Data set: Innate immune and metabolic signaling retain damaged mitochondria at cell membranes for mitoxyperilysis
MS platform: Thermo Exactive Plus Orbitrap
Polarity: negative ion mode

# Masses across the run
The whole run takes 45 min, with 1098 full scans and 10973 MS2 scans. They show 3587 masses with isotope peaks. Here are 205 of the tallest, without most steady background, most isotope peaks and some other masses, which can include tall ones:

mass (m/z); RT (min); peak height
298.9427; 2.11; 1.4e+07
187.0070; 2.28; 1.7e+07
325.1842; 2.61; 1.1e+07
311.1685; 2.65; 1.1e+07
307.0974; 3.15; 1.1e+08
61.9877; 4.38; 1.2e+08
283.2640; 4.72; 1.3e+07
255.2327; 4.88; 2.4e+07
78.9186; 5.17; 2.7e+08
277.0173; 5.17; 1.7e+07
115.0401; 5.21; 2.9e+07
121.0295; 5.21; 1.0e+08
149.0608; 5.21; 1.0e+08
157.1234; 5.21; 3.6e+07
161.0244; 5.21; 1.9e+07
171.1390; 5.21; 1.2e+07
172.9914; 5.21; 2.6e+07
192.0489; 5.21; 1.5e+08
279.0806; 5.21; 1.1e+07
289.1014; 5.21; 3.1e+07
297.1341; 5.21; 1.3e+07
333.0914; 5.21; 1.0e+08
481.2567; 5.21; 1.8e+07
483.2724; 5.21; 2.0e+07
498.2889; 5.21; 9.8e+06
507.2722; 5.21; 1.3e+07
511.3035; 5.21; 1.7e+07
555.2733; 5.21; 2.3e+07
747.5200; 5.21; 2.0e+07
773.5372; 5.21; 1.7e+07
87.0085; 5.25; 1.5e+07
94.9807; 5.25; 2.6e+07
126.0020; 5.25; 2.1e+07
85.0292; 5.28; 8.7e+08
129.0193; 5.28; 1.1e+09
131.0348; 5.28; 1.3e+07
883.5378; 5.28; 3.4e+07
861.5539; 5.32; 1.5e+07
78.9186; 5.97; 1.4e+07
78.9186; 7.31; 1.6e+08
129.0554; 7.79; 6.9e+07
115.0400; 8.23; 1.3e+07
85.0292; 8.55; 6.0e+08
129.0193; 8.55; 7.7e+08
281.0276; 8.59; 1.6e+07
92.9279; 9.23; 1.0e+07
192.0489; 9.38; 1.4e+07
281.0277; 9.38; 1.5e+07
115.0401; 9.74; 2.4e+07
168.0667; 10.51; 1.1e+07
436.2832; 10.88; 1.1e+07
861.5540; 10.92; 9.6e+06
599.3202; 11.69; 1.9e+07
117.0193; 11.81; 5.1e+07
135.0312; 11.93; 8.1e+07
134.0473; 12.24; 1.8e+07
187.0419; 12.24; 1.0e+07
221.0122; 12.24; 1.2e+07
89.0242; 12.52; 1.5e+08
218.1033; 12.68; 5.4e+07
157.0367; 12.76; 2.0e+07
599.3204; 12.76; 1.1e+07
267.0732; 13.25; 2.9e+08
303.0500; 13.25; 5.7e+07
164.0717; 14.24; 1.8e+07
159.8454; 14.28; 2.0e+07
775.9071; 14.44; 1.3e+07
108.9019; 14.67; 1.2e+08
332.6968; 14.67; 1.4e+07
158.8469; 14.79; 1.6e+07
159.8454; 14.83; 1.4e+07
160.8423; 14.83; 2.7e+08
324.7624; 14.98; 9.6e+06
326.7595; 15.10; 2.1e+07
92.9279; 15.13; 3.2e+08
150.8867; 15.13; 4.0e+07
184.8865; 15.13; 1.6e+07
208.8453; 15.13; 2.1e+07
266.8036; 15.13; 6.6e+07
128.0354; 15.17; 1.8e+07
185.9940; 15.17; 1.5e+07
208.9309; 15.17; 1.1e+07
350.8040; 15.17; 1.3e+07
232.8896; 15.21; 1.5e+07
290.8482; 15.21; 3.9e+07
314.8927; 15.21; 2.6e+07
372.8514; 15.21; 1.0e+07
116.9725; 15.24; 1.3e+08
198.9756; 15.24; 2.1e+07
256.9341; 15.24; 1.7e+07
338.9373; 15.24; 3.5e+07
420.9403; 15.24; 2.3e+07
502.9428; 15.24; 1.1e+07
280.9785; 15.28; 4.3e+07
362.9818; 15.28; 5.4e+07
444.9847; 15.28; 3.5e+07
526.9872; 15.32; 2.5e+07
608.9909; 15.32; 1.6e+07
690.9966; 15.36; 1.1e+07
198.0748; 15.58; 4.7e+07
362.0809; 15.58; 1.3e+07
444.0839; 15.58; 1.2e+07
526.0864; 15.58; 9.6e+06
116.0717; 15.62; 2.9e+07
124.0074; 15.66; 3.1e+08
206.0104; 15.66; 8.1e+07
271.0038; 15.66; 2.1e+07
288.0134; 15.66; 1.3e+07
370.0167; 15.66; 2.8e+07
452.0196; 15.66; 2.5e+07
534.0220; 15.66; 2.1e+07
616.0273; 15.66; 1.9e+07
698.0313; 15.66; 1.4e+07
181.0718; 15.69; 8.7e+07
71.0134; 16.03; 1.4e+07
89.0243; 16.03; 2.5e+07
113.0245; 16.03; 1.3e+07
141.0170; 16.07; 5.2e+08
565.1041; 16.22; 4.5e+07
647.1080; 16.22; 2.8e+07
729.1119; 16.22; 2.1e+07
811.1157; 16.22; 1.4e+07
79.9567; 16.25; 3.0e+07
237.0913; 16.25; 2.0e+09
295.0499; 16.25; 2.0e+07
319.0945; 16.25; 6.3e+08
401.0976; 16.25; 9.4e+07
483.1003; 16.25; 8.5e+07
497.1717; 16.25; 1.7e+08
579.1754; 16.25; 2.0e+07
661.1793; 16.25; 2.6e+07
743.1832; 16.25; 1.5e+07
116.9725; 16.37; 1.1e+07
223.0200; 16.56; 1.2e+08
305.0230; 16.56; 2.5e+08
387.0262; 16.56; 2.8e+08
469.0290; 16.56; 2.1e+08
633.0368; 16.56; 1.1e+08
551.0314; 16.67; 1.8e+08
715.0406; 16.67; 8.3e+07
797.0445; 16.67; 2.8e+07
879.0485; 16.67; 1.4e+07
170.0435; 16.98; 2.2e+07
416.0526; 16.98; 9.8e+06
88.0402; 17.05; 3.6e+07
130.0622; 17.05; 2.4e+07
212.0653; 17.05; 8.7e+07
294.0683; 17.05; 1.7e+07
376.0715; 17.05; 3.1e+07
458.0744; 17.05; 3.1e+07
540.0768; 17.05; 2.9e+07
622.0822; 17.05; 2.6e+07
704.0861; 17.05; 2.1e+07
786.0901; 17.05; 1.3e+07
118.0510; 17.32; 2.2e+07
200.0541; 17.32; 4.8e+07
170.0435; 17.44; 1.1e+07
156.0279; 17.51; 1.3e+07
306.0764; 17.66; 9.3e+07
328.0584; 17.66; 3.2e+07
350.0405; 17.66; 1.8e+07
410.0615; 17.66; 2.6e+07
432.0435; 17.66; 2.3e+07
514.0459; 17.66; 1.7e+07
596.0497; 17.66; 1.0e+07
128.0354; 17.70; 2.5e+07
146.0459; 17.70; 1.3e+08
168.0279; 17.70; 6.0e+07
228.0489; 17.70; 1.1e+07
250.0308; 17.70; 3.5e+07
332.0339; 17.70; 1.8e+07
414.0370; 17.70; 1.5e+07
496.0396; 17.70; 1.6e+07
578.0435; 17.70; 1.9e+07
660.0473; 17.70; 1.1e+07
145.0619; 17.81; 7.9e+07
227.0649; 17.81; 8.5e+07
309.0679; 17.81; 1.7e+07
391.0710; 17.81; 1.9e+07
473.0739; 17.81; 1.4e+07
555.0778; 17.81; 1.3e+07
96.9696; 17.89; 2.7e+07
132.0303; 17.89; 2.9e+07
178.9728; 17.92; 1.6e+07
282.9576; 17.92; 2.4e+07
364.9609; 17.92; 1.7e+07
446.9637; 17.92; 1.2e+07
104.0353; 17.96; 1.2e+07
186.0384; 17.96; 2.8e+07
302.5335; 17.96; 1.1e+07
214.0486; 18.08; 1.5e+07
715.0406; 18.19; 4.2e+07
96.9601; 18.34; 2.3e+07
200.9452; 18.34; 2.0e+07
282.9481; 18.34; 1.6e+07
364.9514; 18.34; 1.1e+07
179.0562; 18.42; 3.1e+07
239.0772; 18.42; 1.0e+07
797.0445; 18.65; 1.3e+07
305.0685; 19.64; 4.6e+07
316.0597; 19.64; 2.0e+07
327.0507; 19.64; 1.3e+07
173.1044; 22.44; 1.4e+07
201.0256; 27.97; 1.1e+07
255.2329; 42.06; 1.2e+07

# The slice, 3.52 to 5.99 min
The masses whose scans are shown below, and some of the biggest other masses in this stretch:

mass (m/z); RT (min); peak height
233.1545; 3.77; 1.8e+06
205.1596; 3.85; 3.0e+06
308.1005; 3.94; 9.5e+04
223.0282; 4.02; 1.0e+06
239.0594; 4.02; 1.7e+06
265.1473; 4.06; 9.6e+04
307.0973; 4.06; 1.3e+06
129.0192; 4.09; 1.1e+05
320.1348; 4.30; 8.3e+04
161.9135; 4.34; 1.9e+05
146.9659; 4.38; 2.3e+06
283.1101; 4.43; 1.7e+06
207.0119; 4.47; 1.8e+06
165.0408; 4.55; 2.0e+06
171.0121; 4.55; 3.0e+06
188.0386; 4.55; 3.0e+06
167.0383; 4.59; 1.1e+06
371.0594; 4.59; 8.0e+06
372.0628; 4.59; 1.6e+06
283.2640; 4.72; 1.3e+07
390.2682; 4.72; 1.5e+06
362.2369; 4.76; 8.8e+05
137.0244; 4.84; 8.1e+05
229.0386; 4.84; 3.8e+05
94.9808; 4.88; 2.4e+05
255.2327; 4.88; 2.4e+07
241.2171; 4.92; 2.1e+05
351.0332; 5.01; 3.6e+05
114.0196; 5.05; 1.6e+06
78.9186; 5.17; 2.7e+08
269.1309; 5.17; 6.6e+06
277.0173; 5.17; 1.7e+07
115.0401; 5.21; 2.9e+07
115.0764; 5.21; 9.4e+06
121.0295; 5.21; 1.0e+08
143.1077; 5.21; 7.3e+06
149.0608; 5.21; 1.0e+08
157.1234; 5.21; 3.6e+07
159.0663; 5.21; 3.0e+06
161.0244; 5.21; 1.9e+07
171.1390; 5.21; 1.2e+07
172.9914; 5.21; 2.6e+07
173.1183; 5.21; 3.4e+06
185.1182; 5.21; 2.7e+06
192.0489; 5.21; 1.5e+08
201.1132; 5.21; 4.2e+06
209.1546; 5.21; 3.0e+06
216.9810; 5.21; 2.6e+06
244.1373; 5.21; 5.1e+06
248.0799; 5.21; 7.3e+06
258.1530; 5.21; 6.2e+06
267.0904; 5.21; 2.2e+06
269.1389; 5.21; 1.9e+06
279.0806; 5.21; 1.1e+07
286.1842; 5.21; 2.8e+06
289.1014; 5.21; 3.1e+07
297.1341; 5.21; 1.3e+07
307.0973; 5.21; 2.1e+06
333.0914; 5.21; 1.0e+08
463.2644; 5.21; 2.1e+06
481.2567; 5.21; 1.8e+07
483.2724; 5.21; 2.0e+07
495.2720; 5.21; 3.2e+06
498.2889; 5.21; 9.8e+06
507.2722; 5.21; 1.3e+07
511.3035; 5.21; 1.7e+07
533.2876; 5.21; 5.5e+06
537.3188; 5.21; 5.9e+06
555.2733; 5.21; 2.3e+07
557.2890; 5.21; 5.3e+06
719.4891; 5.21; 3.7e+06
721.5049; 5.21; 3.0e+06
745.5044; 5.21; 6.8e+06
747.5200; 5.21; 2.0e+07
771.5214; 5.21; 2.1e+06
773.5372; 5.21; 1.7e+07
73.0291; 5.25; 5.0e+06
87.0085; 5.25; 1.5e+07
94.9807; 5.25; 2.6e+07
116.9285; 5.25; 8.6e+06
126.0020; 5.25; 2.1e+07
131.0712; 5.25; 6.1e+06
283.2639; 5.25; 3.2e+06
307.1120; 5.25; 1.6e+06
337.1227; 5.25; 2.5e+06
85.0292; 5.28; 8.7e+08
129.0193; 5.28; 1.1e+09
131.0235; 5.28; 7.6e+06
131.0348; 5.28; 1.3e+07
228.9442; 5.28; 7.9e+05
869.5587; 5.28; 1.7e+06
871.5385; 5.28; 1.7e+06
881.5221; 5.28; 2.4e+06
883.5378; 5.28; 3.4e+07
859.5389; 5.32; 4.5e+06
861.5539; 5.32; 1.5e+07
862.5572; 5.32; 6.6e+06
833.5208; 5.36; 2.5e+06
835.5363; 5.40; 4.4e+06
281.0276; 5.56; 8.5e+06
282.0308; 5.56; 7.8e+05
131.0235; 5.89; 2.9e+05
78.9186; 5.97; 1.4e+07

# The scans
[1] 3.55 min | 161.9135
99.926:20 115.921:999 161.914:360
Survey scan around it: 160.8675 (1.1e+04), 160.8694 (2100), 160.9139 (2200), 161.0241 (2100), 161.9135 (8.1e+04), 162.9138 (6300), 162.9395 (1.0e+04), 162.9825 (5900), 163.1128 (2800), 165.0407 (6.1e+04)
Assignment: Likely inorganic or metal-containing ion. (p = 0.65)

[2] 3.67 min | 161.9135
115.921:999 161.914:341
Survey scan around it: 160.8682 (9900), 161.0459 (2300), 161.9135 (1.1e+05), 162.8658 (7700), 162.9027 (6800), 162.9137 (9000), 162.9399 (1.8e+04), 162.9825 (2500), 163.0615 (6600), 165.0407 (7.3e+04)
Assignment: Likely inorganic or metal-containing ion. (p = 0.65)

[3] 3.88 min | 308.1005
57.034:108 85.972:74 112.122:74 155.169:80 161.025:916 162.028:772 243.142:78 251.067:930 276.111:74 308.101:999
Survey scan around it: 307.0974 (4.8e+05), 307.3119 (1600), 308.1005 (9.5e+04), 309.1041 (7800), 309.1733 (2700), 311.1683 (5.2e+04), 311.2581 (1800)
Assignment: Ion formula C19H15O4-; adduct and structure open. The selected precursor is its M+1 isotope peak.

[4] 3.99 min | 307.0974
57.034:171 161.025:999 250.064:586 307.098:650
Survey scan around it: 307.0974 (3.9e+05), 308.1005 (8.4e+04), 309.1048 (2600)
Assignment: Likely formula C19H16O4 ([M-H]-, ion C19H15O4-). (p = 1.00).
Assigned peaks: m/z 57.034 C3H5O-; m/z 161.025 C9H5O3-; m/z 250.064 C16H10O3-•; m/z 307.098 C19H15O4- precursor

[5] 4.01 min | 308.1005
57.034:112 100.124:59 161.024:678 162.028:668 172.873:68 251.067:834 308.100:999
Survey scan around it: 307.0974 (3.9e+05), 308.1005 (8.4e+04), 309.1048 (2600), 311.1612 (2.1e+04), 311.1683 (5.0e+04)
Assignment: Ion formula C19H15O4-; adduct and structure open. The selected precursor is its M+1 isotope peak.

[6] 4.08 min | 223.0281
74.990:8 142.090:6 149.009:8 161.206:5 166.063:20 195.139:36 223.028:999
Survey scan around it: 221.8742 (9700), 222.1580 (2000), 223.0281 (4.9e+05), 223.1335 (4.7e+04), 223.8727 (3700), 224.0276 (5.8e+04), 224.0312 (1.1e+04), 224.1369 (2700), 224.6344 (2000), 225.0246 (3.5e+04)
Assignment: Ion formula probably C7H11O6S-. This scan alone may not settle the call.

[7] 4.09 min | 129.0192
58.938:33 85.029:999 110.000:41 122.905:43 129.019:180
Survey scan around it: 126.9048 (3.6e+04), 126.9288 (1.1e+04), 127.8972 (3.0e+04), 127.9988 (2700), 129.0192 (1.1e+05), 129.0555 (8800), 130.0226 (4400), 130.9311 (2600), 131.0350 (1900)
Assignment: Likely formula C5H6O4 ([M-H]-, ion C5H5O4-). (p = 0.85).
Assigned peaks: m/z 85.029 C4H5O2-; m/z 129.019 C5H5O4- precursor

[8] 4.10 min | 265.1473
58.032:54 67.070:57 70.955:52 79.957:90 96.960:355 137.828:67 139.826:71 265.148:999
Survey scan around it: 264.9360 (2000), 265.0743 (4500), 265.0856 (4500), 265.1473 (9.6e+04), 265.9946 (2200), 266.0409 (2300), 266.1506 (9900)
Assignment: Tentative formulas, best first: C12H25O4S- 0.13.

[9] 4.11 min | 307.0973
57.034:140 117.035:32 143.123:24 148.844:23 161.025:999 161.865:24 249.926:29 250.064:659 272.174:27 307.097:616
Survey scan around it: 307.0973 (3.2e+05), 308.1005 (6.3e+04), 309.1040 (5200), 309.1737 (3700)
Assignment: Likely formula C19H16O4 ([M-H]-, ion C19H15O4-). (p = 1.00). Likely class: Coumarins and derivatives.
Assigned peaks: m/z 57.034 C3H5O-; m/z 161.025 C9H5O3-; m/z 250.064 C16H10O3-•; m/z 307.097 C19H15O4- precursor

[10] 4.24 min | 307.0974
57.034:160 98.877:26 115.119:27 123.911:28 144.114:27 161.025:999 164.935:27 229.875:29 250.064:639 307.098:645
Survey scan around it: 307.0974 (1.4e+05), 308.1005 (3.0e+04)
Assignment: Likely formula C19H16O4 ([M-H]-, ion C19H15O4-). (p = 1.00).
Assigned peaks: m/z 57.034 C3H5O-; m/z 161.025 C9H5O3-; m/z 250.064 C16H10O3-•; m/z 307.098 C19H15O4- precursor

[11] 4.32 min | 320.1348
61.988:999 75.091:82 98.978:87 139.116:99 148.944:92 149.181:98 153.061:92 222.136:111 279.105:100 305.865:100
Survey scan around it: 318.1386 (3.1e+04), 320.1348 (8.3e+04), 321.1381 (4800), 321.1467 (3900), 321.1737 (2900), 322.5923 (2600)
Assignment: Ion formula probably C13H22NO8-. (p = 0.55).
Assigned peaks: m/z 222.136 C9H20NO5-

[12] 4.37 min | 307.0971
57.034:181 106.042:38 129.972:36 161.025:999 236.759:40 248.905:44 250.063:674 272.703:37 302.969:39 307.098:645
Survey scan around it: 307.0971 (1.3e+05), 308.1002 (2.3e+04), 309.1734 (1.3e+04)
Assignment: Likely formula C19H16O4 ([M-H]-, ion C19H15O4-). (p = 0.98).
Assigned peaks: m/z 57.034 C3H5O-; m/z 161.025 C9H5O3-; m/z 250.063 C16H10O3-•; m/z 307.098 C19H15O4- precursor

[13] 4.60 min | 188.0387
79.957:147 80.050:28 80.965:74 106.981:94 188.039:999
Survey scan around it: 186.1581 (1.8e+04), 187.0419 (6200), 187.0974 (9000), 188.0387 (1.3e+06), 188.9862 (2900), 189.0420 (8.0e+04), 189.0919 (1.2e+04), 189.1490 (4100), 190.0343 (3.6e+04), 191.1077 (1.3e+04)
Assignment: Likely formula C7H11NO3S ([M-H]-, ion C7H10NO3S-). (p = 0.99).
Assigned peaks: m/z 80.050 C5H6N-; m/z 80.965 HO3S-; m/z 106.981 C2H3O3S-; m/z 188.039 C7H10NO3S- precursor
Structure candidates for C7H11NO3S [M-H]-, most likely first: O=S(=O)(O)CCN1C=CC=CC1, p=0.23; none of these, p=0.77

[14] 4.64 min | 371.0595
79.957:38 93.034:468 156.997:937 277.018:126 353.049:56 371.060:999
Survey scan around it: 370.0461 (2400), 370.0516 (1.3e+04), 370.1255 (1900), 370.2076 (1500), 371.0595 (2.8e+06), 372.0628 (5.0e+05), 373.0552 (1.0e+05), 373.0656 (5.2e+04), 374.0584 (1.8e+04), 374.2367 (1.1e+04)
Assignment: [M-H]- of C19H16O6S; best candidate, uncertain: 2-[hydroxy-bis(4-hydroxyphenyl)methyl]benzenesulfonic acid, O=S(=O)(O)c1ccccc1C(O)(c1ccc(O)cc1)c1ccc(O)cc1. (p = 0.59).
Assigned peaks: m/z 93.034 C6H5O-; m/z 156.997 C6H5O3S-; m/z 277.018 C13H9O5S-; m/z 353.049 C19H13O5S-; m/z 371.060 C19H15O6S- precursor
Structure candidates for C19H16O6S [M-H]-, most likely first: 2-[hydroxy-bis(4-hydroxyphenyl)methyl]benzenesulfonic acid, O=S(=O)(O)c1ccccc1C(O)(c1ccc(O)cc1)c1ccc(O)cc1, p=0.59; none of these, p=0.41

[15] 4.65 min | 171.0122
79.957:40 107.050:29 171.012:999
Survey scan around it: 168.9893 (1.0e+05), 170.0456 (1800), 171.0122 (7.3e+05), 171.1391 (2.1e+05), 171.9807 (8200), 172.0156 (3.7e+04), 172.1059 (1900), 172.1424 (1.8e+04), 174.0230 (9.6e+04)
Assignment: [M-H]- of C7H8O3S, probably p-Toluenesulfonic acid, Cc1ccc(S(=O)(=O)O)cc1. (p = 0.88). Likely class: Benzene and substituted derivatives.
Assigned peaks: m/z 107.050 C7H7O-; m/z 171.012 C7H7O3S- precursor
Structure candidates for C7H8O3S [M-H]-, most likely first: p-Toluenesulfonic acid, Cc1ccc(S(=O)(=O)O)cc1, p=0.88; 2-Methylbenzenesulfonic acid, Cc1ccccc1S(=O)(=O)O, p=0.05; none of these, p=0.07

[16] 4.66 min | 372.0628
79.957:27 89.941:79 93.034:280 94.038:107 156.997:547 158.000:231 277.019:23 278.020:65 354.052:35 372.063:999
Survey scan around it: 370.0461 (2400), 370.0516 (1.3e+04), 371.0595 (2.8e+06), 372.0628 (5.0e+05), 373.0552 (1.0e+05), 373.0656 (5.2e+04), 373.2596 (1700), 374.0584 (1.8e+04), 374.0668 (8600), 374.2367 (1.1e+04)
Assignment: [M-H]- of C19H16O6S; best candidate, uncertain: 2-[hydroxy-bis(4-hydroxyphenyl)methyl]benzenesulfonic acid, O=S(=O)(O)c1ccccc1C(O)(c1ccc(O)cc1)c1ccc(O)cc1. The selected precursor is its M+1 isotope peak. (p = 0.54)

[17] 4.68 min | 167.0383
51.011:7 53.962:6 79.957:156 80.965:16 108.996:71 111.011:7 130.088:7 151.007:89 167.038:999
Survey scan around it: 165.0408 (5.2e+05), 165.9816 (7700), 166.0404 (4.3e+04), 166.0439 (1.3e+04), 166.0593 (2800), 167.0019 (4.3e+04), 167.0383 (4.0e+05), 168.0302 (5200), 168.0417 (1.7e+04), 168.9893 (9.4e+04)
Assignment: Likely formula C5H12O4S ([M-H]-, ion C5H11O4S-). (p = 0.96).
Assigned peaks: m/z 80.965 HO3S-; m/z 108.996 C2H5O3S-; m/z 111.011 C2H7O3S-; m/z 151.007 C4H7O4S-; m/z 167.038 C5H11O4S- precursor
Structure candidates for C5H12O4S [M-H]-, most likely first: 3-hydroxy-3-methylbutane-1-sulfonic acid, CC(C)(O)CCS(=O)(=O)O, p=0.12; 3-hydroxy-3-methylbutane-2-sulfonic acid, CC(C(C)(C)O)S(=O)(=O)O, p=0.11; 3-hydroxypentane-2-sulfonic acid, CCC(O)C(C)S(=O)(=O)O, p=0.04; none of these, p=0.73

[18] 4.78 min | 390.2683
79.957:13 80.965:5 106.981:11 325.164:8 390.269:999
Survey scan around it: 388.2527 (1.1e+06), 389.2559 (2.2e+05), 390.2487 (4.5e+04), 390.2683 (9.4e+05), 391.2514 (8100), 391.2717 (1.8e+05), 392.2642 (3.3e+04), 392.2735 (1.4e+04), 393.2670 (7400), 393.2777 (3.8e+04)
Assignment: Tentatively Tau-C18:0, CCCCCCCCCCCCCCCCCC(=O)NCCS(=O)(=O)O or a related isomer (C20H41NO4S, [M-H]-). (p = 0.67).
Assigned peaks: m/z 80.965 HO3S-; m/z 106.981 C2H3O3S-; m/z 390.269 C20H40NO4S- precursor

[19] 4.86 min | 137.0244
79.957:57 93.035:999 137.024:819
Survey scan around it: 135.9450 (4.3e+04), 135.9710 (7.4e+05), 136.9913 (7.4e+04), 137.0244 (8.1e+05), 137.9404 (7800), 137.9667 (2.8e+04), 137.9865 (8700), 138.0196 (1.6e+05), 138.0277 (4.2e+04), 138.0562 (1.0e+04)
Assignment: Likely formula C7H6O3 ([M-H]-, ion C7H5O3-). (p = 0.94).
Assigned peaks: m/z 93.035 C6H5O-; m/z 137.024 C7H5O3- precursor

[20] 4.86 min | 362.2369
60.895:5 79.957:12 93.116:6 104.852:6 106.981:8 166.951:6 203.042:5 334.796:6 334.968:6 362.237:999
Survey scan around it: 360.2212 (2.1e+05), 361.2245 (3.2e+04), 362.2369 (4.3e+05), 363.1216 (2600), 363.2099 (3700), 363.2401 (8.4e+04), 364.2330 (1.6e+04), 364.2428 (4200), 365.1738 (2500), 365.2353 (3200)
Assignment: Tentatively Tau-C16:0, CCCCCCCCCCCCCCCC(=O)NCCS(=O)(=O)O or a related isomer (C18H37NO4S, [M-H]-).

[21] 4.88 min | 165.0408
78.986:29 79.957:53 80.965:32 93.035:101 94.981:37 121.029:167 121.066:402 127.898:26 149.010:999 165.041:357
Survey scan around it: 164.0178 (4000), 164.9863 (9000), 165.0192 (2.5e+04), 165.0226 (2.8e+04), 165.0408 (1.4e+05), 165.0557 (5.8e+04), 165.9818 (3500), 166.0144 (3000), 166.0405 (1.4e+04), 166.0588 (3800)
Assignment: Unassigned.

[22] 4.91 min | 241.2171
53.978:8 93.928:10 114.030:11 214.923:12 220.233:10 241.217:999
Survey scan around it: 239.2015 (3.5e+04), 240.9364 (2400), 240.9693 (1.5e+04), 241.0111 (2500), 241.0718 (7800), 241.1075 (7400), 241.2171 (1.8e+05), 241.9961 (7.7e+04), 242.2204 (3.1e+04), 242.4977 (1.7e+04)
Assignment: Ion formula probably C15H29O2-.

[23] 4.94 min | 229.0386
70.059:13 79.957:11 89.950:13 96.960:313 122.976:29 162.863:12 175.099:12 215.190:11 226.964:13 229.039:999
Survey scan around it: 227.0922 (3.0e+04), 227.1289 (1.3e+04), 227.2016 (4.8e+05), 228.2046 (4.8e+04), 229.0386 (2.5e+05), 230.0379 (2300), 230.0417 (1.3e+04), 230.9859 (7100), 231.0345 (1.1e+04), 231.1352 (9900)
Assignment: Likely formula C6H14O7S ([M-H]-, ion C6H13O7S-). This scan alone may not settle the call. (p = 0.71).
Assigned peaks: m/z 96.960 HO4S-; m/z 122.976 C2H3O4S-; m/z 229.039 C6H13O7S- precursor

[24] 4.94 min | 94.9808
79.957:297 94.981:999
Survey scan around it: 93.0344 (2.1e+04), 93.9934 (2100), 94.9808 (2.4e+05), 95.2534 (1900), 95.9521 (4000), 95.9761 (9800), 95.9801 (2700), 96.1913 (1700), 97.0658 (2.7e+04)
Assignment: [M-H]- of CH4O3S; best candidate, uncertain: Methanesulfonic acid, CS(=O)(=O)O. (p = 0.60).
Structure candidates for CH4O3S [M-H]-, most likely first: Methanesulfonic acid, CS(=O)(=O)O, p=0.60; none of these, p=0.40

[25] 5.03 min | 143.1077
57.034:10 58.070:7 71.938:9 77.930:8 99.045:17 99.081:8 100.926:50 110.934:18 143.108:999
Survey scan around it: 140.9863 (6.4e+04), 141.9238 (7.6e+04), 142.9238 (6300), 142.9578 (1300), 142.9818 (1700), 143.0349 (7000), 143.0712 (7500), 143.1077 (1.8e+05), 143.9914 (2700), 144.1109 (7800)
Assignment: Ion formula C8H15O2-; adduct and structure open.

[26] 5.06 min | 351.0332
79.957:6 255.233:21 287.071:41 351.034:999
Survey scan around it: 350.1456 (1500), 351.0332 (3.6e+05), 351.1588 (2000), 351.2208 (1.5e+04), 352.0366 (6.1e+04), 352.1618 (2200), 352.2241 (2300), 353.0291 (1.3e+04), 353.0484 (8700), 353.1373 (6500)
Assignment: Likely formula C19H12O5S ([M-H]-, ion C19H11O5S-). (p = 0.96).
Assigned peaks: m/z 287.071 C19H11O3-; m/z 351.034 C19H11O5S- precursor
Structure candidates for C19H12O5S [M-H]-, most likely first: 2-(3-oxoxanthen-9-yl)benzenesulfonic acid, O=c1ccc2c(-c3ccccc3S(=O)(=O)O)c3ccccc3oc-2c1, p=0.26; O=S1(=O)OC2(c3ccccc3Oc3cc(O)ccc32)c2ccccc21 (in silico), p=0.04; 2-(dibenzofuran-2-carbonyl)benzenesulfonic acid, O=C(c1ccc2oc3ccccc3c2c1)c1ccccc1S(=O)(=O)O, p=0.04; none of these, p=0.66

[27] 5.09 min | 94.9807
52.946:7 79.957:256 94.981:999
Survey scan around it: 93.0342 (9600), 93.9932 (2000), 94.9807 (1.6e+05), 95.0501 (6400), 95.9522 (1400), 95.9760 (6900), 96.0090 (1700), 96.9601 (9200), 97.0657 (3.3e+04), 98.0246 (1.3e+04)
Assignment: [M-H]- of CH4O3S; best candidate, uncertain: Methanesulfonic acid, CS(=O)(=O)O. This scan alone may not settle the call. (p = 0.54).
Structure candidates for CH4O3S [M-H]-, most likely first: Methanesulfonic acid, CS(=O)(=O)O, p=0.54; none of these, p=0.46

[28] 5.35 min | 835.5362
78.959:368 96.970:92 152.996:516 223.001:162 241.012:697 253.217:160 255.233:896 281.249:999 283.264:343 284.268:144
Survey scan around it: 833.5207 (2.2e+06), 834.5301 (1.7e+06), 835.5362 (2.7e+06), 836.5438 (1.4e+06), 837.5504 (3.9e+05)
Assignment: Probably PS 40:6, C46H78NO10P, as [M-H]-. The selected precursor is its M+1 isotope peak. (p = 0.87)

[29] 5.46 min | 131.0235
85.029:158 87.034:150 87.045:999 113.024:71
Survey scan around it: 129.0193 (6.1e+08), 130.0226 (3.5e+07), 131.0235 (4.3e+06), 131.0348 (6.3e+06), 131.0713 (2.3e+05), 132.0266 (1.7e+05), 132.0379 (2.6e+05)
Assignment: Small ions: 85.029 C4H5O2-. The spectrum may be mixed.

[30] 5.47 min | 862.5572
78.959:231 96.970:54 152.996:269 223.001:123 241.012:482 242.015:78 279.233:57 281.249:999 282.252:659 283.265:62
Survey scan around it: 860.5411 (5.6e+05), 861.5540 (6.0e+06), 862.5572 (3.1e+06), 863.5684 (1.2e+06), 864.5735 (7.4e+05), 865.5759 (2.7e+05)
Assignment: Probably PI 36:2, C45H83O13P, as [M-H]-. The selected precursor is its M+1 isotope peak. (p = 0.81)

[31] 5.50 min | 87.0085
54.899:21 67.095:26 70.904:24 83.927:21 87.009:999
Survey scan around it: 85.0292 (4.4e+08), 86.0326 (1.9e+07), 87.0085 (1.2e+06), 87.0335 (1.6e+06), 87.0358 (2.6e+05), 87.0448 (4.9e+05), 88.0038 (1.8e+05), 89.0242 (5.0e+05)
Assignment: Likely inorganic or metal-containing ion. (p = 0.65) The spectrum may be mixed.

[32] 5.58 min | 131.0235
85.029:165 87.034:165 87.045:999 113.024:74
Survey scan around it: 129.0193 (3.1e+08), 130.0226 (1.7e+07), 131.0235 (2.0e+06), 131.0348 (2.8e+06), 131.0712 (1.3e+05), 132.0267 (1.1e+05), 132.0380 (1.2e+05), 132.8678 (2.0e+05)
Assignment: Small ions: 85.029 C4H5O2-. The spectrum may be mixed.

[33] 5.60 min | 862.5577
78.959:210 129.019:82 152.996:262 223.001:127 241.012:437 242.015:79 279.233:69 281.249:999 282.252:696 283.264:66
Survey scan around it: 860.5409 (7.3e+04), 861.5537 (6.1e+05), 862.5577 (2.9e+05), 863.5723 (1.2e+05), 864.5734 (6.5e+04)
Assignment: Small ions: 129.019 C5H5O4-.

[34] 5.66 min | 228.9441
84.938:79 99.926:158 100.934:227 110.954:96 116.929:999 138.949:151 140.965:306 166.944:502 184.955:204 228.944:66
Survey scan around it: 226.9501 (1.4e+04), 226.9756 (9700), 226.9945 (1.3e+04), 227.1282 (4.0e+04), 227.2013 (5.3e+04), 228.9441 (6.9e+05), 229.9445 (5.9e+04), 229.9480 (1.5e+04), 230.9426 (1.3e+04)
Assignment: Likely inorganic or metal-containing ion. (p = 0.80)

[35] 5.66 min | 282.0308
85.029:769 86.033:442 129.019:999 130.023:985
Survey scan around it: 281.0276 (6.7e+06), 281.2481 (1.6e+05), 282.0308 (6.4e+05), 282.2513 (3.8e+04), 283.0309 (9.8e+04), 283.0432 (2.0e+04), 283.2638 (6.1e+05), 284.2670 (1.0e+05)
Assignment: Small ions: 129.019 C5H5O4-.

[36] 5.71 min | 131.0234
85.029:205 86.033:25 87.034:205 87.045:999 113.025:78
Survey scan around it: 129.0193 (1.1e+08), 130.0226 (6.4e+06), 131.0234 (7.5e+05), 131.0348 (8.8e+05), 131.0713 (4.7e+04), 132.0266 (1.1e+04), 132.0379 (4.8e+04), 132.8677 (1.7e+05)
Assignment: Small ions: 85.029 C4H5O2-. The spectrum may be mixed.

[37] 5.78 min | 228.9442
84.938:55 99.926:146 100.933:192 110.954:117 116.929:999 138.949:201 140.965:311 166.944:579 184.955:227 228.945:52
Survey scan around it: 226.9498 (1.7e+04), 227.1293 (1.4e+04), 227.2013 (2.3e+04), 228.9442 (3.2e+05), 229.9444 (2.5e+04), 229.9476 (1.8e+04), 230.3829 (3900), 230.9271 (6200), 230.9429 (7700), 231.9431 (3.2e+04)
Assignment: Likely inorganic or metal-containing ion. (p = 0.80)

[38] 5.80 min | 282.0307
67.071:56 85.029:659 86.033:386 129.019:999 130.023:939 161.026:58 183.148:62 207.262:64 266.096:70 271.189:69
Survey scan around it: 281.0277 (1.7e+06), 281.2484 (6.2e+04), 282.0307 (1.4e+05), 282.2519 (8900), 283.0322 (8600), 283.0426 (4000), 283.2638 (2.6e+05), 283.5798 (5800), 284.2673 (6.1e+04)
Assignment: Small ions: 129.019 C5H5O4-.

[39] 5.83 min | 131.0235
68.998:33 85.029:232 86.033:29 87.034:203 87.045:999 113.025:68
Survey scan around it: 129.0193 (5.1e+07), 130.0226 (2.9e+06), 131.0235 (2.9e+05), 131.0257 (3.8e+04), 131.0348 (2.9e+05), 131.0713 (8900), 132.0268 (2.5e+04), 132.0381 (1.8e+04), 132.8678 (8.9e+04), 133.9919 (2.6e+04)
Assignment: Small ions: 85.029 C4H5O2-. The spectrum may be mixed.

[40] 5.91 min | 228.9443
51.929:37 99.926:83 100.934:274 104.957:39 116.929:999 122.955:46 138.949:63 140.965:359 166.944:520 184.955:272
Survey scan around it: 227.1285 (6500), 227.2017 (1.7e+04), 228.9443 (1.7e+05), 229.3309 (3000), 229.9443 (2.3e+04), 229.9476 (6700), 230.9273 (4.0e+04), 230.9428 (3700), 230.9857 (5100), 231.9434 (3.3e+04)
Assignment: Likely inorganic or metal-containing ion. (p = 0.80)

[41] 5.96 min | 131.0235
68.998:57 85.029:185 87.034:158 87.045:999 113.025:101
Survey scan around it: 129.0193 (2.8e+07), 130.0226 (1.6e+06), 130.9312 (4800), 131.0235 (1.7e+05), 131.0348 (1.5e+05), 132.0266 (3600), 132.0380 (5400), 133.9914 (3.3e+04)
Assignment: Small ions: 85.029 C4H5O2-. The spectrum may be mixed.

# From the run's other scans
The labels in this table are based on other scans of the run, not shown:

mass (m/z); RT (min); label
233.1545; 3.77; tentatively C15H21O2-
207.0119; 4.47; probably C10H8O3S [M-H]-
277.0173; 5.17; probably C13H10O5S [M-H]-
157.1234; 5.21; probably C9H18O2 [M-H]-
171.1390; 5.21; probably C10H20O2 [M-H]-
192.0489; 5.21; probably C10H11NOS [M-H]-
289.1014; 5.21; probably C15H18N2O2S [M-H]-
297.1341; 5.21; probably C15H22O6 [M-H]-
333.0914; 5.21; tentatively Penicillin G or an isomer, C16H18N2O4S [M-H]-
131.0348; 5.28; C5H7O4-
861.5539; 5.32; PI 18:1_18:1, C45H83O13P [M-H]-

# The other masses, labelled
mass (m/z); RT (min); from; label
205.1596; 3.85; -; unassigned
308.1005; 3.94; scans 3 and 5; perhaps an isotope peak of C19H15O4-
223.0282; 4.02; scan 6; tentatively C7H11O6S-
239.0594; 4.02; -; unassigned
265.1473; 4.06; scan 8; unassigned
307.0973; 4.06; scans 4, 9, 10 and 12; probably C19H16O4 [M-H]-
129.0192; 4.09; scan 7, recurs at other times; probably C5H6O4 [M-H]- (perhaps background, or a peak's tail)
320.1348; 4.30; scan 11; tentatively C13H22NO8-
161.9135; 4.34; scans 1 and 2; probably an inorganic or metal-containing ion
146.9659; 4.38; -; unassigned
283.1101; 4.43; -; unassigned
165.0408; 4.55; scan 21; unassigned
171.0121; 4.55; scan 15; likely p-Toluenesulfonic acid, C7H8O3S [M-H]-, usually a lab contaminant
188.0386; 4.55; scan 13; probably C7H11NO3S [M-H]-
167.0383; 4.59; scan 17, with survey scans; probably an isotope peak of 165.0408, and not the ion that its scan alone suggests
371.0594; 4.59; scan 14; tentatively 2-[hydroxy-bis(4-hydroxyphenyl)methyl]benzenesulfonic acid, C19H16O6S [M-H]-, usually a lab contaminant
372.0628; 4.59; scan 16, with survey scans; probably an isotope peak of 371.0594
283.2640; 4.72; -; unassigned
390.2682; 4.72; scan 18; tentatively Tau-C18:0 or an isomer, C20H41NO4S [M-H]-
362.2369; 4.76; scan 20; tentatively Tau-C16:0 or an isomer, C18H37NO4S [M-H]-
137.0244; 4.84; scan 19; probably C7H6O3 [M-H]-
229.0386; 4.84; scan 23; probably C6H14O7S [M-H]-
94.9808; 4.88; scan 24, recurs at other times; tentatively Methanesulfonic acid, CH4O3S [M-H]-, usually a lab contaminant (perhaps background, or a peak's tail)
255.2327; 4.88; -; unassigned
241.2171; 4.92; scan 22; tentatively C15H29O2-
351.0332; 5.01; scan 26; probably C19H12O5S [M-H]-
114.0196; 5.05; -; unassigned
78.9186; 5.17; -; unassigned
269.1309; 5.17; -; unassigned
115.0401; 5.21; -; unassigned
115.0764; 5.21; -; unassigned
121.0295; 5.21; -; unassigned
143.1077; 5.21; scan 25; probably C8H15O2-
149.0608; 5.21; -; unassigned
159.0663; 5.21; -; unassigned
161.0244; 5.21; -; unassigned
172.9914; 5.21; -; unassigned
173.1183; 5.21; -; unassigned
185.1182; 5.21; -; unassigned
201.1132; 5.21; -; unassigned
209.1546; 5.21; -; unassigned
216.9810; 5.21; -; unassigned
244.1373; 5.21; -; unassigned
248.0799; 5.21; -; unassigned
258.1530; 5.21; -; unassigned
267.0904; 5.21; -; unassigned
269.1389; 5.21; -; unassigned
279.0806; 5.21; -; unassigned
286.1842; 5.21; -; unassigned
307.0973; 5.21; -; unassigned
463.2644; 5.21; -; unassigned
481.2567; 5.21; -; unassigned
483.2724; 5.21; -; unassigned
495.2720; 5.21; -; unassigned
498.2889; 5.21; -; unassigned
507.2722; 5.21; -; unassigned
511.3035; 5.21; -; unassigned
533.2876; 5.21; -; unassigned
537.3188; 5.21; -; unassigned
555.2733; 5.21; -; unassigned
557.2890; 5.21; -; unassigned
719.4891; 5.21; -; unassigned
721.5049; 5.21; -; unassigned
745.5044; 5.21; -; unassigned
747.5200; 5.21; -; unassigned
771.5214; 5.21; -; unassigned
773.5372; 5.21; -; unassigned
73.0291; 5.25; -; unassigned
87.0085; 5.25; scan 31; probably an inorganic or metal-containing ion
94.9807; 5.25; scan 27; tentatively Methanesulfonic acid, CH4O3S [M-H]-, usually a lab contaminant
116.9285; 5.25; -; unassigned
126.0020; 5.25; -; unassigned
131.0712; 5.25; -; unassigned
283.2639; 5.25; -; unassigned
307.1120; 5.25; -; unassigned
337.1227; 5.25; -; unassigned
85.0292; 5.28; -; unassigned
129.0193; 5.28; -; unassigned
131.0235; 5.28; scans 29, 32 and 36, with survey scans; probably an isotope peak of 129.0193
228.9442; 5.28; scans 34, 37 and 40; probably an inorganic or metal-containing ion
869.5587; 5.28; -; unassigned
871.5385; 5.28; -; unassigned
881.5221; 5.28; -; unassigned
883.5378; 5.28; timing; probably [M+Na-2H]- of the molecule that gives 861.5539 (PI 18:1_18:1)
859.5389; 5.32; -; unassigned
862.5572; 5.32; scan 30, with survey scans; probably an isotope peak of 861.5539
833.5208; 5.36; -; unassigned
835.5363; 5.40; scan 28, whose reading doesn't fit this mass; unassigned
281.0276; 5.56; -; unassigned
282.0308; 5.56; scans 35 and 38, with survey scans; probably an isotope peak of 281.0276
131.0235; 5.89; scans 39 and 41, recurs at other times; unassigned (perhaps background, or a peak's tail)
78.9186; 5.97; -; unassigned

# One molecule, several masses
- At 5.32 min, 2 masses probably come from one molecule, PI 18:1_18:1 (C45H83O13P): 861.5539 [M-H]- and 883.5378 [M+Na-2H]-.